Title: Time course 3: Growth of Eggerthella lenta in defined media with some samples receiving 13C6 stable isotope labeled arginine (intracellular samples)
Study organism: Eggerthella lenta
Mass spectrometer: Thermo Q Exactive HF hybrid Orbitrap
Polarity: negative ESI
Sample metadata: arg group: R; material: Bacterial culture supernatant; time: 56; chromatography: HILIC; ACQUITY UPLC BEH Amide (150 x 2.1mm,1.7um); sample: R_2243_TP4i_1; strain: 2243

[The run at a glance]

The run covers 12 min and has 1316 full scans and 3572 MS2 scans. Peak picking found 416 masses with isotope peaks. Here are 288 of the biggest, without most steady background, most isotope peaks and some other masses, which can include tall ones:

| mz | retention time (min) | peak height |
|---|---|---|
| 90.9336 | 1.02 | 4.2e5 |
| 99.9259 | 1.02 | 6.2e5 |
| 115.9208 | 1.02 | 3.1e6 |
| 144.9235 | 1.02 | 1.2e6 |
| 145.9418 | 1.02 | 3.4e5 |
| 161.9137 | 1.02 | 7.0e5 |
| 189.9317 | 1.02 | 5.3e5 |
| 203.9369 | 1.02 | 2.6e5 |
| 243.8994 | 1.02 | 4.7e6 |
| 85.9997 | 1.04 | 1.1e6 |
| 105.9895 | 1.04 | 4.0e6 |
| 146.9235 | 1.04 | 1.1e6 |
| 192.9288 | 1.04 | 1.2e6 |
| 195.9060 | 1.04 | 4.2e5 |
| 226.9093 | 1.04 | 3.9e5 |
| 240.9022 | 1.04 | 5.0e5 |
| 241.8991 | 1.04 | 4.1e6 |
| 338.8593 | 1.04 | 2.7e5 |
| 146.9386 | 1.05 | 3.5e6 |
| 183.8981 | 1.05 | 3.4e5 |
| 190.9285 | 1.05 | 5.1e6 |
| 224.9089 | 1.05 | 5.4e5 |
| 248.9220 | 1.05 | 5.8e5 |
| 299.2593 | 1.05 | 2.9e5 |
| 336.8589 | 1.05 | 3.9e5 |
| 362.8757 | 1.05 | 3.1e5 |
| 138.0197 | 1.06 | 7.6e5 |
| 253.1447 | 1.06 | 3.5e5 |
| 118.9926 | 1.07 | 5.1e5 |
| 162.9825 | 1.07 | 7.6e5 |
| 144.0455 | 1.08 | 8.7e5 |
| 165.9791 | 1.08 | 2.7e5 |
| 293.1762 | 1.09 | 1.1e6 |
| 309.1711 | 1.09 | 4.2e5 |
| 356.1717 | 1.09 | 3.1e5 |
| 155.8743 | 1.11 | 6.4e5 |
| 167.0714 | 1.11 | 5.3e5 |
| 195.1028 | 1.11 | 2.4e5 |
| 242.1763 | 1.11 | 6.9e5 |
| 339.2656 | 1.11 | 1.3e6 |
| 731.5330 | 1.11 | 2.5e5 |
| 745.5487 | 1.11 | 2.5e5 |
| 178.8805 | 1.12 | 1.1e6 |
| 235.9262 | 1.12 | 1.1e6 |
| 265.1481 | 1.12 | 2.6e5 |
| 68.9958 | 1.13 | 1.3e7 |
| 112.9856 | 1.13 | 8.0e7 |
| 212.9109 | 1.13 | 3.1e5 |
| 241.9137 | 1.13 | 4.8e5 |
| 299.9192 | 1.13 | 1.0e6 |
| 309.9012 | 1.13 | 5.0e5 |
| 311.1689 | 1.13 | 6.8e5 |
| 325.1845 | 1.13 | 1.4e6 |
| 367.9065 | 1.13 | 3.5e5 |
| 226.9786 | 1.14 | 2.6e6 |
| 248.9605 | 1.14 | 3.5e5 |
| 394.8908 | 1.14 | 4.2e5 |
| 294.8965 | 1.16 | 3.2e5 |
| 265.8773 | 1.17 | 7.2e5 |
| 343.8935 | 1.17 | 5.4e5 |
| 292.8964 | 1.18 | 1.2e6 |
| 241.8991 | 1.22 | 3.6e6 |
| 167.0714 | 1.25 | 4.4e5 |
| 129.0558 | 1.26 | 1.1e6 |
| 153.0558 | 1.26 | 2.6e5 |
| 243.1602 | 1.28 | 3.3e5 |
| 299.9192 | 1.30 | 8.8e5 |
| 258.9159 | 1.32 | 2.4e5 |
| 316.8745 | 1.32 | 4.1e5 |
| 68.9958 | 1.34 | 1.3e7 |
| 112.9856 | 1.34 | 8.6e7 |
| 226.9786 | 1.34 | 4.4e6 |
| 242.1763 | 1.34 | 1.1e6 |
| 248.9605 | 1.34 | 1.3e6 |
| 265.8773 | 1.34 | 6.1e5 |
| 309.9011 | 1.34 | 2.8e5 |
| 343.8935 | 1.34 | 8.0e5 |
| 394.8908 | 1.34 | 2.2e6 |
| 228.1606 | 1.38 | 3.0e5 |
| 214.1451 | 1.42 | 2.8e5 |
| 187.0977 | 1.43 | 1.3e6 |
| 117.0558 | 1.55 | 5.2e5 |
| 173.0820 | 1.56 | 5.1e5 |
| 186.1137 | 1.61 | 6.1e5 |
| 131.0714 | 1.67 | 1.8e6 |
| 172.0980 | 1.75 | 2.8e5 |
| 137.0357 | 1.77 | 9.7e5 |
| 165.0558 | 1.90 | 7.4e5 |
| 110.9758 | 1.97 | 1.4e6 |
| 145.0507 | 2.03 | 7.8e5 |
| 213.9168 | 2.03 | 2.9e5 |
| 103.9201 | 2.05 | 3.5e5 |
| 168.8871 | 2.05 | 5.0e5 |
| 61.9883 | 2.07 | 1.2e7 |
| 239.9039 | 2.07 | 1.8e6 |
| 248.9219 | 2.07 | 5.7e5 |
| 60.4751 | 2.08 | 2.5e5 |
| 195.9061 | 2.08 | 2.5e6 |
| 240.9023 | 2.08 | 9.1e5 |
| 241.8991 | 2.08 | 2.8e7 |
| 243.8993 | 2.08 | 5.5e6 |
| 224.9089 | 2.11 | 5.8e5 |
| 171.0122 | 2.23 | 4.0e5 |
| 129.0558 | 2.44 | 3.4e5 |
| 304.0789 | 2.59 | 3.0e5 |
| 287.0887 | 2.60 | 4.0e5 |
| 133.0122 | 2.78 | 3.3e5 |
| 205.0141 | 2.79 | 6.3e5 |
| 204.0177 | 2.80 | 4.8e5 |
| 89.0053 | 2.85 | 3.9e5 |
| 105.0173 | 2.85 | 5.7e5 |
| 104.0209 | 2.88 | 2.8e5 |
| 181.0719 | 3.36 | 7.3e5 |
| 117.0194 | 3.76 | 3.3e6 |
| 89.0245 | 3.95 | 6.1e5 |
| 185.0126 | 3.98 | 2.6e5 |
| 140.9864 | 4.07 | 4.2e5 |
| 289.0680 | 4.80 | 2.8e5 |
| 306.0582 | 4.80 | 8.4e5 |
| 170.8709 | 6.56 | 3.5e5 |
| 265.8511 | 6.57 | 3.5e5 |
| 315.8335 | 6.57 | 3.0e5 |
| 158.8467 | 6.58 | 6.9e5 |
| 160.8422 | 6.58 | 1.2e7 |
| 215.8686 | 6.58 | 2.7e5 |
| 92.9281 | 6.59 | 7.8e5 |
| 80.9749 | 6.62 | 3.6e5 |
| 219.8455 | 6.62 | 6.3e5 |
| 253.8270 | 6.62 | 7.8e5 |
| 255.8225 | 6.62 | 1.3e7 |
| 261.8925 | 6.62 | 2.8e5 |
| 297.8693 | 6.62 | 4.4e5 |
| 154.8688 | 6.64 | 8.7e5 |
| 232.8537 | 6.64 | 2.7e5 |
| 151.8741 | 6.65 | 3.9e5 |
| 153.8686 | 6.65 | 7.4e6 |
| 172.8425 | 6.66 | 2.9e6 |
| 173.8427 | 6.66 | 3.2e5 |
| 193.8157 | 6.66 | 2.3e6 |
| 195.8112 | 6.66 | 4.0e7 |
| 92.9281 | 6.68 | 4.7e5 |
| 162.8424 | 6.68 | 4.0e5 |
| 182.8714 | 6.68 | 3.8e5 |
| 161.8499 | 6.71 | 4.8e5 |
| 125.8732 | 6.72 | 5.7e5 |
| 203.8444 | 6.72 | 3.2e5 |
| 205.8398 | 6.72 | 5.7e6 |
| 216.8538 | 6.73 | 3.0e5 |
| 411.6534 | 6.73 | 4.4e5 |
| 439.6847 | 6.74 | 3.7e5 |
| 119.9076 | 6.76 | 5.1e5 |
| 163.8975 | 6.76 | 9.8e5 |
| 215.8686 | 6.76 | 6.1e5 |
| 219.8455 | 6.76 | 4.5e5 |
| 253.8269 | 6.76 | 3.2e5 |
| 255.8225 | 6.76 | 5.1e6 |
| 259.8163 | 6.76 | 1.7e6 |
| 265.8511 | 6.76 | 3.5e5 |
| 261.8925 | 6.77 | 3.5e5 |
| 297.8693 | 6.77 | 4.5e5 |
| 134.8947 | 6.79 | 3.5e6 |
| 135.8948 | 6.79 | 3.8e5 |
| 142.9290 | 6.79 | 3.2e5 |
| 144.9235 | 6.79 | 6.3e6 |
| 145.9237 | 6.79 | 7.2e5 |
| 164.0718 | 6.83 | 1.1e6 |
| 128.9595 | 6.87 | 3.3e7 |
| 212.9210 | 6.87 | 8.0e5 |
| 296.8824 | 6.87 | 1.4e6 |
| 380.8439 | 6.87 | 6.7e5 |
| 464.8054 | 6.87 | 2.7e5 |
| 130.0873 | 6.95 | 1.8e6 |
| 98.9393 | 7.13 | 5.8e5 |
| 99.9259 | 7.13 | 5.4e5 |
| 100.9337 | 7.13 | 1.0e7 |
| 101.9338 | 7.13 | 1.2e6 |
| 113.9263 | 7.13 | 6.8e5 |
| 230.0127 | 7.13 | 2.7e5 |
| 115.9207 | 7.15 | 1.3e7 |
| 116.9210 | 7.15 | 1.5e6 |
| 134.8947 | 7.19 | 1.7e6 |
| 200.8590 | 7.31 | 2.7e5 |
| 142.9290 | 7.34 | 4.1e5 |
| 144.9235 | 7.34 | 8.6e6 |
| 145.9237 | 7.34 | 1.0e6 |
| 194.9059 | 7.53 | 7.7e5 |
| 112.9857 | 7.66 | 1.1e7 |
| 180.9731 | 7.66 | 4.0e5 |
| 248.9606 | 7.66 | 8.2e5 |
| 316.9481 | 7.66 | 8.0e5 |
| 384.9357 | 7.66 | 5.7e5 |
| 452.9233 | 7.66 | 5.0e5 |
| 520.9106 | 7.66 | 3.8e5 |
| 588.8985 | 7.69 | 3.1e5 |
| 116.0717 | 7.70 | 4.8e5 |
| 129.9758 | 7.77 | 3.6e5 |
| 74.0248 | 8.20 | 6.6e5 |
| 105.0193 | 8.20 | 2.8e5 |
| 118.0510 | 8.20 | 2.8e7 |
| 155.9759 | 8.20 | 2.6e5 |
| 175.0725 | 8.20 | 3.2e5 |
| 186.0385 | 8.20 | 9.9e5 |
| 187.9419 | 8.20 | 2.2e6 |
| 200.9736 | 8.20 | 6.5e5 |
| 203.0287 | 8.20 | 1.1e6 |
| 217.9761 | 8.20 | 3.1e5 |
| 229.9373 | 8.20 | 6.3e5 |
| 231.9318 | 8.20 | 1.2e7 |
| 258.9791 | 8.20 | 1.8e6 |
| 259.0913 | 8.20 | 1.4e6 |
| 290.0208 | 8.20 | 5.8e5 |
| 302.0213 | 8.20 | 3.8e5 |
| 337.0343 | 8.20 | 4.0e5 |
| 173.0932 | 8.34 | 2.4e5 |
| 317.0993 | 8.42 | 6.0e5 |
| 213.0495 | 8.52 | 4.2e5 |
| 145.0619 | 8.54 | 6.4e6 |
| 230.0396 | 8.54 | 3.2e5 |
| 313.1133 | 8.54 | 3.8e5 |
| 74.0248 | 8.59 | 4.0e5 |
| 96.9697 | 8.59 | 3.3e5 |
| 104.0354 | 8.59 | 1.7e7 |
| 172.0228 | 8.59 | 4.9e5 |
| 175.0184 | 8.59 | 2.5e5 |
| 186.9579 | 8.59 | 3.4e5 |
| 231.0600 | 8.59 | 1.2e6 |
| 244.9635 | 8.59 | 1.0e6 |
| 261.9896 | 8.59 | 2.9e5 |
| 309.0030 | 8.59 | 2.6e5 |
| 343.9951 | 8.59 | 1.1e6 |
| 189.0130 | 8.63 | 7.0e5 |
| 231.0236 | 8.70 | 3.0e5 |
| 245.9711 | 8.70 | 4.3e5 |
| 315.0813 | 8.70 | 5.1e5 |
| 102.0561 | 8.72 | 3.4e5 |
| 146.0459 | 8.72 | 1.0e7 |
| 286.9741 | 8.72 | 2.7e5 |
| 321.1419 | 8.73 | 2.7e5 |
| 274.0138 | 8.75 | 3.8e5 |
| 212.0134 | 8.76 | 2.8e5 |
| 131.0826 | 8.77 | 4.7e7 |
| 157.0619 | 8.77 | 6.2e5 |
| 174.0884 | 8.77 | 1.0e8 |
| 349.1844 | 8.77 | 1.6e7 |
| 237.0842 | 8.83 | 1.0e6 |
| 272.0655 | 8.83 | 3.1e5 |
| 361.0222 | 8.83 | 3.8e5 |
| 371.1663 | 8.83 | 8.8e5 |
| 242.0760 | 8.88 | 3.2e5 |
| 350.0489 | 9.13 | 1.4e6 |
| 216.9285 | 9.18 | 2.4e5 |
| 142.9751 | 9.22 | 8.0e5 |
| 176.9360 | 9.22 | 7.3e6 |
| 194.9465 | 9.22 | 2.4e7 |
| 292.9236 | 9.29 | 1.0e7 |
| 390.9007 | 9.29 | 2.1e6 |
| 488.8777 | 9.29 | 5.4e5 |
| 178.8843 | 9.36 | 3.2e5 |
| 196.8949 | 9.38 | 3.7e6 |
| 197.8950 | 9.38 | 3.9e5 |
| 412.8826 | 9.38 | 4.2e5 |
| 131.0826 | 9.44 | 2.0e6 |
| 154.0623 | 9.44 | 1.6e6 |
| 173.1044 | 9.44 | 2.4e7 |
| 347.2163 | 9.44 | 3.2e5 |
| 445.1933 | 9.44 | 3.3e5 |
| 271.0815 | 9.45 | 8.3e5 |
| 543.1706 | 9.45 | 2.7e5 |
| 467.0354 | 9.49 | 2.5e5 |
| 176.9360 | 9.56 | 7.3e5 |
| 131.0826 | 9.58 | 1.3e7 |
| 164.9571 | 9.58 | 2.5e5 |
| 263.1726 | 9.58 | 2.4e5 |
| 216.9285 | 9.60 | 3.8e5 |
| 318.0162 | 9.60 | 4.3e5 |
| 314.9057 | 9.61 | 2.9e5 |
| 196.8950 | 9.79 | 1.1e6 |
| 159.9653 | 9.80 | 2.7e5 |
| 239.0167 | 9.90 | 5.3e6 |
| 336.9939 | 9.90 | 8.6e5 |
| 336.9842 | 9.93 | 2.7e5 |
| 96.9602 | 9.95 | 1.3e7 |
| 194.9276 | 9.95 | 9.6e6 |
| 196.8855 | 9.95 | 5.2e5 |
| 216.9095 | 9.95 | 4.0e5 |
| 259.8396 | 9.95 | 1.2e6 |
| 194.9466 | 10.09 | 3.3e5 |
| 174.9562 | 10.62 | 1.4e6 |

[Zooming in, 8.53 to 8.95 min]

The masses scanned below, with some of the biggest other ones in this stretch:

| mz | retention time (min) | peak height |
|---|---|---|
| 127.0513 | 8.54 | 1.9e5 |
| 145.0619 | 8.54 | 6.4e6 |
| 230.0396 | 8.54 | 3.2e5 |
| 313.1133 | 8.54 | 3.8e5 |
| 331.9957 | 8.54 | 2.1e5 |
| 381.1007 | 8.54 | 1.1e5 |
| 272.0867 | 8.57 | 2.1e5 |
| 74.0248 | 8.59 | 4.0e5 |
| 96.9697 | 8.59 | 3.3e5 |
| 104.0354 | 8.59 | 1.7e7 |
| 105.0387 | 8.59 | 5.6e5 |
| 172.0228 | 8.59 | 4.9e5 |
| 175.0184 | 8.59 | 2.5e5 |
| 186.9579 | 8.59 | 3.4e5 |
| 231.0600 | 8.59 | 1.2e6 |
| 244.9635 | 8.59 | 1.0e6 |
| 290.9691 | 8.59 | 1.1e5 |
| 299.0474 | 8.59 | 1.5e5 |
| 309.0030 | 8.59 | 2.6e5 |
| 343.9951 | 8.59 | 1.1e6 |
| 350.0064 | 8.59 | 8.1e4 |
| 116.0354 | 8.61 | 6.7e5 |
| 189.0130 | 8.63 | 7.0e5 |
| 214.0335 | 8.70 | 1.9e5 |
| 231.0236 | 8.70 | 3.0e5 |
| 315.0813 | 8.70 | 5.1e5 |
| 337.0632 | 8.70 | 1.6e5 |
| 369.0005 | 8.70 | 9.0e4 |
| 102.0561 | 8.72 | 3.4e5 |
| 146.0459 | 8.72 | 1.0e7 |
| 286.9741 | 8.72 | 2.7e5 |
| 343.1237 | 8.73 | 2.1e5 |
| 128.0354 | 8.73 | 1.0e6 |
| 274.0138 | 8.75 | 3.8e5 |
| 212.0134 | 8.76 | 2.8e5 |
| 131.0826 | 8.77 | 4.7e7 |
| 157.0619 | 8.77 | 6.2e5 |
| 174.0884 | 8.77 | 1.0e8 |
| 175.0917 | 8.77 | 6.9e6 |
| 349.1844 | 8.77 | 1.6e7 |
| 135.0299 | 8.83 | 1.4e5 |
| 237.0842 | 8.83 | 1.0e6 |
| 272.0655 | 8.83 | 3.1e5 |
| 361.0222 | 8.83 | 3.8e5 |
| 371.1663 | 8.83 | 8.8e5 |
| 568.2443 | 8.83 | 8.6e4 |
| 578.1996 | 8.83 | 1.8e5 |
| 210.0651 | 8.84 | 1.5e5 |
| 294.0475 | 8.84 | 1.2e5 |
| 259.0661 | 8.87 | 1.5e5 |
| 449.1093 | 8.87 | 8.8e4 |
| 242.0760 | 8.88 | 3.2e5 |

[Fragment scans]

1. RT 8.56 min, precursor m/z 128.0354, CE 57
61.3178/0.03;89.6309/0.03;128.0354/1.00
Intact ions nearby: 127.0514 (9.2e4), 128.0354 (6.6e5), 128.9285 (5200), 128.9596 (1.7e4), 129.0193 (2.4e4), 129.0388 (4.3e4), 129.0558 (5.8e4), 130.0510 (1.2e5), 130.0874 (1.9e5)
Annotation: The ion is C5H6NO3-. This ion alone may not settle the call.

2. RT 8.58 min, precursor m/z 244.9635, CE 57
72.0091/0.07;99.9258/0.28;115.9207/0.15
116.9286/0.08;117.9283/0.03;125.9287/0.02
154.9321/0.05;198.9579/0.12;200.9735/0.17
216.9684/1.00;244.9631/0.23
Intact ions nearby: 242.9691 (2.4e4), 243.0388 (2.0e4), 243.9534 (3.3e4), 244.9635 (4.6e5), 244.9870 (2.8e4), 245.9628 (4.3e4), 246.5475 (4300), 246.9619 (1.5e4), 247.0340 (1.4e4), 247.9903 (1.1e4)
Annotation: Likely inorganic or metal-containing ion. Confidence 0.80.

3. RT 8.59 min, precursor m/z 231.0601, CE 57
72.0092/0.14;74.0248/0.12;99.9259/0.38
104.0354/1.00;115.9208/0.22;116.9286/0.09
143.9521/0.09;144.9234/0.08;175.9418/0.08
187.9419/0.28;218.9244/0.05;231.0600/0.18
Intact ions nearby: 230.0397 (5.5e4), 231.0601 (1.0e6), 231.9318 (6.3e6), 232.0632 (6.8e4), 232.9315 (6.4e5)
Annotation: Unassigned.

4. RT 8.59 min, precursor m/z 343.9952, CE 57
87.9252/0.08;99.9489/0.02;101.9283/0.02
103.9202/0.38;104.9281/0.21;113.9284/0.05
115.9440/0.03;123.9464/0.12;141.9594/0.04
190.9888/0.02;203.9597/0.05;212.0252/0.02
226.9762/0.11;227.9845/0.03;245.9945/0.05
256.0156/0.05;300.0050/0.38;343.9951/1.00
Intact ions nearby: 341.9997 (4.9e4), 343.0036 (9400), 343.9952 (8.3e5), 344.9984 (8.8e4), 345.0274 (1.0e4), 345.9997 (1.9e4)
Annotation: Likely inorganic or metal-containing ion. Confidence 0.80.

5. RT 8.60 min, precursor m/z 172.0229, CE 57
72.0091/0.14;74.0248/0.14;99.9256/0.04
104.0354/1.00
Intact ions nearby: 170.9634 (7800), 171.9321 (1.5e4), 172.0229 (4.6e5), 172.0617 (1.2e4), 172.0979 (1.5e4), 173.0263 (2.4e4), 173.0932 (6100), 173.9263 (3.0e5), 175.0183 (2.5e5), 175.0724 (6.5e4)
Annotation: Likely SERINE, NC(CO)C(=O)O (C3H7NO3, [M-H+HCOONa]-). Confidence 0.86. Likely class: Carboxylic acids and derivatives. This ion alone may not settle the call.

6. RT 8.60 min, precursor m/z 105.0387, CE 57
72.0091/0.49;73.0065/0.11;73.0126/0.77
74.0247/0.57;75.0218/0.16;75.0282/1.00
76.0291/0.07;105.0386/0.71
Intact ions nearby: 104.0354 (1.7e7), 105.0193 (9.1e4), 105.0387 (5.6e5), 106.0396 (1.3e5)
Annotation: Mass differences fit CH2O to 75.0282, CH4O to 73.0126. The ion is C3H6NO3-. The selected precursor is its M+1 isotope peak.

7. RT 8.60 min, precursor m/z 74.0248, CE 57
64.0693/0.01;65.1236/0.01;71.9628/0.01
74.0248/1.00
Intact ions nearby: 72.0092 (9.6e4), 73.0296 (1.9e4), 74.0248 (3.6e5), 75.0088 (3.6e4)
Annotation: Appears at about the same time as scan 5, which has this ion among its fragments, so it may be a piece formed before the scan. Going by this scan only: The ion is C2H4NO2-. Possibly formed in the source.

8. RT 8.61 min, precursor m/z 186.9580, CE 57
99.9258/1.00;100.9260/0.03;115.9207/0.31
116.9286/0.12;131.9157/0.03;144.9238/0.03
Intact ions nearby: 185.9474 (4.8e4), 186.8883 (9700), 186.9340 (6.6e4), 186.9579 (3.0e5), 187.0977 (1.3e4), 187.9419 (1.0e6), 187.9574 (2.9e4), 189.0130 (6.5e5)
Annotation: Likely inorganic or metal-containing ion. Confidence 0.80.

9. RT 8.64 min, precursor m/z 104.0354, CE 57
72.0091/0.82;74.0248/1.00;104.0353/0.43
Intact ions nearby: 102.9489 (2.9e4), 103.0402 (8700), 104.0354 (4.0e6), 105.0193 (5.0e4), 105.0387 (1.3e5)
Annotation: Appears at about the same time as scan 5, and the two masses fit one molecule, C3H7NO3, as [M-H+HCOONa]- there and [M-H]- here. That would make the ion C3H6NO3-.
Candidates for C3H7NO3 [M-H]-, with the chance of each: SERINE, NC(CO)C(=O)O 0.16 | other 0.84

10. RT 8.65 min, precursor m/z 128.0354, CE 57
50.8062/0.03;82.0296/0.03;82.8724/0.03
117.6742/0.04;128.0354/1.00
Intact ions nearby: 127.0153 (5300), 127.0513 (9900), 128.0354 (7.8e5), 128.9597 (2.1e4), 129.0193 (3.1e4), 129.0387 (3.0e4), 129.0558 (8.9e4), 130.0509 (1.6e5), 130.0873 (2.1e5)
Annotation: Mass differences fit CH2O2 to 82.0296. The ion is C5H6NO3-. A better scan would help confirm this.

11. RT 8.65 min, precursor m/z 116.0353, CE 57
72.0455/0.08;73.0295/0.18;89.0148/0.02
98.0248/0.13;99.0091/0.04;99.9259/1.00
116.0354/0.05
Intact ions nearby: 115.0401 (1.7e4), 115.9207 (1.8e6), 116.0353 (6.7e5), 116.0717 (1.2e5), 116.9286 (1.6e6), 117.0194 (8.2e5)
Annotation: Fragment formulas: 98.0248 C4H4NO2-, 73.0295 C3H5O2-, 72.0455 C3H6NO-. The ion is C4H6NO3-. Much of the strong signal is not assigned to this ion. The spectrum may be mixed.

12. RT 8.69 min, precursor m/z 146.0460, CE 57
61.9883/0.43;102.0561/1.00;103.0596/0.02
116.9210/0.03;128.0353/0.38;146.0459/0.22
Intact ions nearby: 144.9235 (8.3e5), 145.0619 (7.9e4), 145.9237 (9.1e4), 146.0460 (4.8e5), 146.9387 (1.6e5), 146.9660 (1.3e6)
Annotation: Assigned ions: 128.0353 C5H6NO3-, 102.0561 C4H8NO2-. The ion is C5H8NO4-. Confidence 1.00.

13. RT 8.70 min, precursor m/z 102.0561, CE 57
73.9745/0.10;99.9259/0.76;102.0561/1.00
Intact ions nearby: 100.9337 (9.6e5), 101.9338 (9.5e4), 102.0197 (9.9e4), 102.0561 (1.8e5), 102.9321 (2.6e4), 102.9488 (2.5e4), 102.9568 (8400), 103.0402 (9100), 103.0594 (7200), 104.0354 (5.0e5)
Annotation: Comes out with scan 12, whose fragments include this mass, so it may be a piece broken off in the ion source. Going by this scan only: The ion is C4H8NO2-. A better scan would help confirm this. The spectrum may be mixed.

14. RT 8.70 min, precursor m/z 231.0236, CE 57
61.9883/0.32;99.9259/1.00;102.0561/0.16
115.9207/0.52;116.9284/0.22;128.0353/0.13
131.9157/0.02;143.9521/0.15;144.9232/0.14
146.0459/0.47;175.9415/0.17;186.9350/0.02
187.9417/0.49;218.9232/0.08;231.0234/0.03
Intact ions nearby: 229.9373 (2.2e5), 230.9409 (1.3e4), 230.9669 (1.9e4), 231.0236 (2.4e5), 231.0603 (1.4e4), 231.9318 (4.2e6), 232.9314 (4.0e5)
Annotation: Likely inorganic or metal-containing ion. Confidence 0.80.

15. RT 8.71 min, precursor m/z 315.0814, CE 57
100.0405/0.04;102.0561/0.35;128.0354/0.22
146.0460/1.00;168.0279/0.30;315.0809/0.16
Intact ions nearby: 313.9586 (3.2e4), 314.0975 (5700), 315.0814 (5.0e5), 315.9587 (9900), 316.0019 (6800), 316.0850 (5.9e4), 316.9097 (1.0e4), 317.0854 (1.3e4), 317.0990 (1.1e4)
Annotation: Appears at about the same time as scan 12, and the two masses fit one molecule, C5H9NO4, as [M-H]- there and [2M+Na-2H]- here. Without that clue: Not annotated.

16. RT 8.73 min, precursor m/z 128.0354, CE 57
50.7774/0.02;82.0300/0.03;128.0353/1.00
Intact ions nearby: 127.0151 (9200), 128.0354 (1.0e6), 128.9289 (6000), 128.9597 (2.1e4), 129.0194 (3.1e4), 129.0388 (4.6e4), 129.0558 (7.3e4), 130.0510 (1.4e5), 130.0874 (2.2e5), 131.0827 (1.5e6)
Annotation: Mass differences fit CH2O2 to 82.0300. The ion is C5H6NO3-. A better scan would help confirm this. Confidence 0.98.

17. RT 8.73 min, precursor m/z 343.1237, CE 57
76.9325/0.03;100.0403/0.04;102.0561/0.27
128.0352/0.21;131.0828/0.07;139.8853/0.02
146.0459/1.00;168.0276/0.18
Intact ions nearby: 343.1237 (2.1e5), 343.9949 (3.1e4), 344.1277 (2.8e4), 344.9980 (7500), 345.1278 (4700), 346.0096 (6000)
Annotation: No annotation.

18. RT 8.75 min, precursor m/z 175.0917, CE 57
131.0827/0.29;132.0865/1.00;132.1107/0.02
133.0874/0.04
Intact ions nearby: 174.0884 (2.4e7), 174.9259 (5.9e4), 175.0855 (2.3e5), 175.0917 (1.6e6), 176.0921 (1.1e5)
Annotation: Mass differences fit HNCO to 132.0865. Tentative composition C6H12N3O3-. The selected precursor is its M+1 isotope peak.

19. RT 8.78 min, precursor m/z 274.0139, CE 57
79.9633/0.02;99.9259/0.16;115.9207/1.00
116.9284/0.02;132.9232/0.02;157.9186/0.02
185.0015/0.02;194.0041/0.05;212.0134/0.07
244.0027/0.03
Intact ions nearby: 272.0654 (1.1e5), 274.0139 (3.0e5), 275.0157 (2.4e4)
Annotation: Likely inorganic or metal-containing ion. Confidence 0.80.

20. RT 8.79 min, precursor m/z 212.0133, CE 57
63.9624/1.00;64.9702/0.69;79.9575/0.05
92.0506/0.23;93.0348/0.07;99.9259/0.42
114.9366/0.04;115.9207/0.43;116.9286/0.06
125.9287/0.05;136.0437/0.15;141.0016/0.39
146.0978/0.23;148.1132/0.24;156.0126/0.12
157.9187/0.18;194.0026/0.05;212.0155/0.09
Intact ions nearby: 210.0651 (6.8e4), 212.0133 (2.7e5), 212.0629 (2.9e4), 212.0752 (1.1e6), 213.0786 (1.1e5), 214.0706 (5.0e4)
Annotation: No annotation. The spectrum may be mixed.

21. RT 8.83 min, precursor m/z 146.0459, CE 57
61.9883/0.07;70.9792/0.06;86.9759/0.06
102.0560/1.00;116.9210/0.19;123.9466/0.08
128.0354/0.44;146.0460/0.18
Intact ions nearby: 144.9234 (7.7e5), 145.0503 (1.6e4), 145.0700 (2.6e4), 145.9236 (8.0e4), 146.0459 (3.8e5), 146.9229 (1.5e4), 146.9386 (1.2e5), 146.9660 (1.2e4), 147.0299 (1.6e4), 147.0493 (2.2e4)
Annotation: Mass differences fit H2O to 128.0354, CO2 to 102.0560. Likely glutamic acid, NC(CCC(=O)O)C(=O)O (C5H9NO4, [M-H]-). A better scan would help confirm this. Confidence 0.84.
Candidates for C5H9NO4 [M-H]-, with the chance of each: glutamic acid, NC(CCC(=O)O)C(=O)O 0.84 | other 0.16

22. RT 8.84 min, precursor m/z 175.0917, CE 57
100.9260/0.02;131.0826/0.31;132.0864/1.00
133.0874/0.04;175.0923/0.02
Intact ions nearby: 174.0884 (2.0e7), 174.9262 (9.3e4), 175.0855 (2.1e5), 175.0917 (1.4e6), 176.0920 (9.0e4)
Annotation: Mass differences fit HNCO to 132.0864.

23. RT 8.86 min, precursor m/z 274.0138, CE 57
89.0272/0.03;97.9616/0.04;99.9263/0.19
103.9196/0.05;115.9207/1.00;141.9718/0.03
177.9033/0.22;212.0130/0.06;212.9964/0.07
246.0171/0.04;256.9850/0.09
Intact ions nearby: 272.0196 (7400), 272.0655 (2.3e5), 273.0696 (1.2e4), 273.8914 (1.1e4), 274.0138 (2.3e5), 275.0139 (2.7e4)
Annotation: Likely inorganic or metal-containing ion. Confidence 0.80.

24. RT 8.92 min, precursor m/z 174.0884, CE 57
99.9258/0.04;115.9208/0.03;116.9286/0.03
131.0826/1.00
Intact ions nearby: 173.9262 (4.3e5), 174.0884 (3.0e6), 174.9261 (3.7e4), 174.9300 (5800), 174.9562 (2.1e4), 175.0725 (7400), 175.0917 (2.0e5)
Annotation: Mass differences fit HNCO to 131.0826. Likely Citrulline, NC(=O)NCCCC(N)C(=O)O (C6H13N3O3, [M-H]-). Confidence 0.88.
Candidates for C6H13N3O3 [M-H]-, with the chance of each: Citrulline, NC(=O)NCCCC(N)C(=O)O 0.88 | other 0.12

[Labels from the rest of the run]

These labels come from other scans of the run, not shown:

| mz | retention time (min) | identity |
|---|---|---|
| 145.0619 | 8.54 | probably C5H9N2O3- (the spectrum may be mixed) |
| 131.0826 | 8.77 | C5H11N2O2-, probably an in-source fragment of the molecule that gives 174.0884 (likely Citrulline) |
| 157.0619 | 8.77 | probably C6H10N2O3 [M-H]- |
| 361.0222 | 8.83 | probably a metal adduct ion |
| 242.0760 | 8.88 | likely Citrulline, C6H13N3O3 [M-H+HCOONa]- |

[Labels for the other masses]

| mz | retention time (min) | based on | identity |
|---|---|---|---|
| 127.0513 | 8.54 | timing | probably [M-H-H2O]- of the molecule that gives 145.0619 (C5H10N2O3) |
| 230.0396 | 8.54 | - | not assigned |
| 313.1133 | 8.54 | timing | probably [2M+Na-2H]- of the molecule that gives 145.0619 (C5H10N2O3) |
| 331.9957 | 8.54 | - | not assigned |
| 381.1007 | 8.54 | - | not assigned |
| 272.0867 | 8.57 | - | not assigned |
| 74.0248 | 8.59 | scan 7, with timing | C2H4NO2-, probably an in-source fragment of the molecule that gives 172.0228 (likely SERINE) |
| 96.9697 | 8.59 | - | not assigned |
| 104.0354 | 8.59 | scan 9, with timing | probably [M-H]- of the molecule that gives 172.0228 (likely SERINE) |
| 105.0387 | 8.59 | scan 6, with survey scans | probably an isotope peak of 104.0354 |
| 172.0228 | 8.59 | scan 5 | likely SERINE, C3H7NO3 [M-H+HCOONa]- |
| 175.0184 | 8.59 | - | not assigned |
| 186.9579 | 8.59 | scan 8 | probably an inorganic or metal-containing ion |
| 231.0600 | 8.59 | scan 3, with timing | probably [2M+Na-2H]- of the molecule that gives 172.0228 (likely SERINE) |
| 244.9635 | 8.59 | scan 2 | probably an inorganic or metal-containing ion |
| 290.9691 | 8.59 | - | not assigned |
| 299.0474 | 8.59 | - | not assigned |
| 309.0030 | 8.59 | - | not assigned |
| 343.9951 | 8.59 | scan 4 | probably an inorganic or metal-containing ion |
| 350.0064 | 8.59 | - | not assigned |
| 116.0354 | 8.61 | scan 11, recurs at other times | probably C4H6NO3- (the spectrum may be mixed) (perhaps background, or a peak's tail) |
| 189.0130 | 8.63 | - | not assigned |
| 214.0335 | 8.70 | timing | probably [M-H+HCOONa]- of the molecule that gives 146.0459 (likely glutamic acid) |
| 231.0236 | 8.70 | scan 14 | probably an inorganic or metal-containing ion |
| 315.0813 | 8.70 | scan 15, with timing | probably [2M+Na-2H]- of the molecule that gives 146.0459 (likely glutamic acid) |
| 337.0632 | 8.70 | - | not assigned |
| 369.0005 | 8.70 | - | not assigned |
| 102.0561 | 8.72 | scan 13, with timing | C4H8NO2-, probably an in-source fragment of the molecule that gives 146.0459 (likely glutamic acid) |
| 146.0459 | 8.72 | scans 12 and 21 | likely glutamic acid, C5H9NO4 [M-H]- |
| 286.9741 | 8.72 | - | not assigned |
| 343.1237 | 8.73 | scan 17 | not assigned |
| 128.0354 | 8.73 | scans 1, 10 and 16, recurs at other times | probably C5H6NO3- (perhaps background, or a peak's tail) |
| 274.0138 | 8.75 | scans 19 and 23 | probably an inorganic or metal-containing ion |
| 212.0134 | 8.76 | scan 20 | not assigned |
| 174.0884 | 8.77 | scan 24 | likely Citrulline, C6H13N3O3 [M-H]- |
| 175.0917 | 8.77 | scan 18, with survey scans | probably an isotope peak of 174.0884 |
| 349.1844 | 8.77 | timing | probably [2M-H]- of the molecule that gives 174.0884 (likely Citrulline) |
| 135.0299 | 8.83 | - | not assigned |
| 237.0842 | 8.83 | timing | probably [M+NO3]- of the molecule that gives 242.0760 (likely Citrulline) |
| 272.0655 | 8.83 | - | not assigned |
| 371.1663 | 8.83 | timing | probably [2M+Na-2H]- of the molecule that gives 242.0760 (likely Citrulline) |
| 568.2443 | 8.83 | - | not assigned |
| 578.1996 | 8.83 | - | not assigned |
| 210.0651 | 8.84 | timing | probably [M+Cl]- of the molecule that gives 242.0760 (likely Citrulline) |
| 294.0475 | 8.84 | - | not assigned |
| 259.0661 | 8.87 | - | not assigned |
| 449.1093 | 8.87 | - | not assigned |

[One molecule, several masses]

- At 8.54 min, 3 masses probably come from one molecule, C5H10N2O3: 145.0619 [M-H]-, 127.0513 [M-H-H2O]- and 313.1133 [2M+Na-2H]-.
- At 8.59 min, 4 masses probably come from one molecule, likely SERINE (C3H7NO3): 172.0228 [M-H+HCOONa]-, 104.0354 [M-H]-, 231.0600 [2M+Na-2H]- and 74.0248 fragment.
- At 8.72 min, 4 masses probably come from one molecule, likely glutamic acid (C5H9NO4): 146.0459 [M-H]-, 214.0335 [M-H+HCOONa]-, 315.0813 [2M+Na-2H]- and 102.0561 fragment.
- At 8.77 min, 3 masses probably come from one molecule, likely Citrulline (C6H13N3O3): 174.0884 [M-H]-, 349.1844 [2M-H]- and 131.0826 fragment.
- At 8.88 min, 4 masses probably come from one molecule, likely Citrulline (C6H13N3O3): 242.0760 [M-H+HCOONa]-, 210.0651 [M+Cl]-, 237.0842 [M+NO3]- and 371.1663 [2M+Na-2H]-.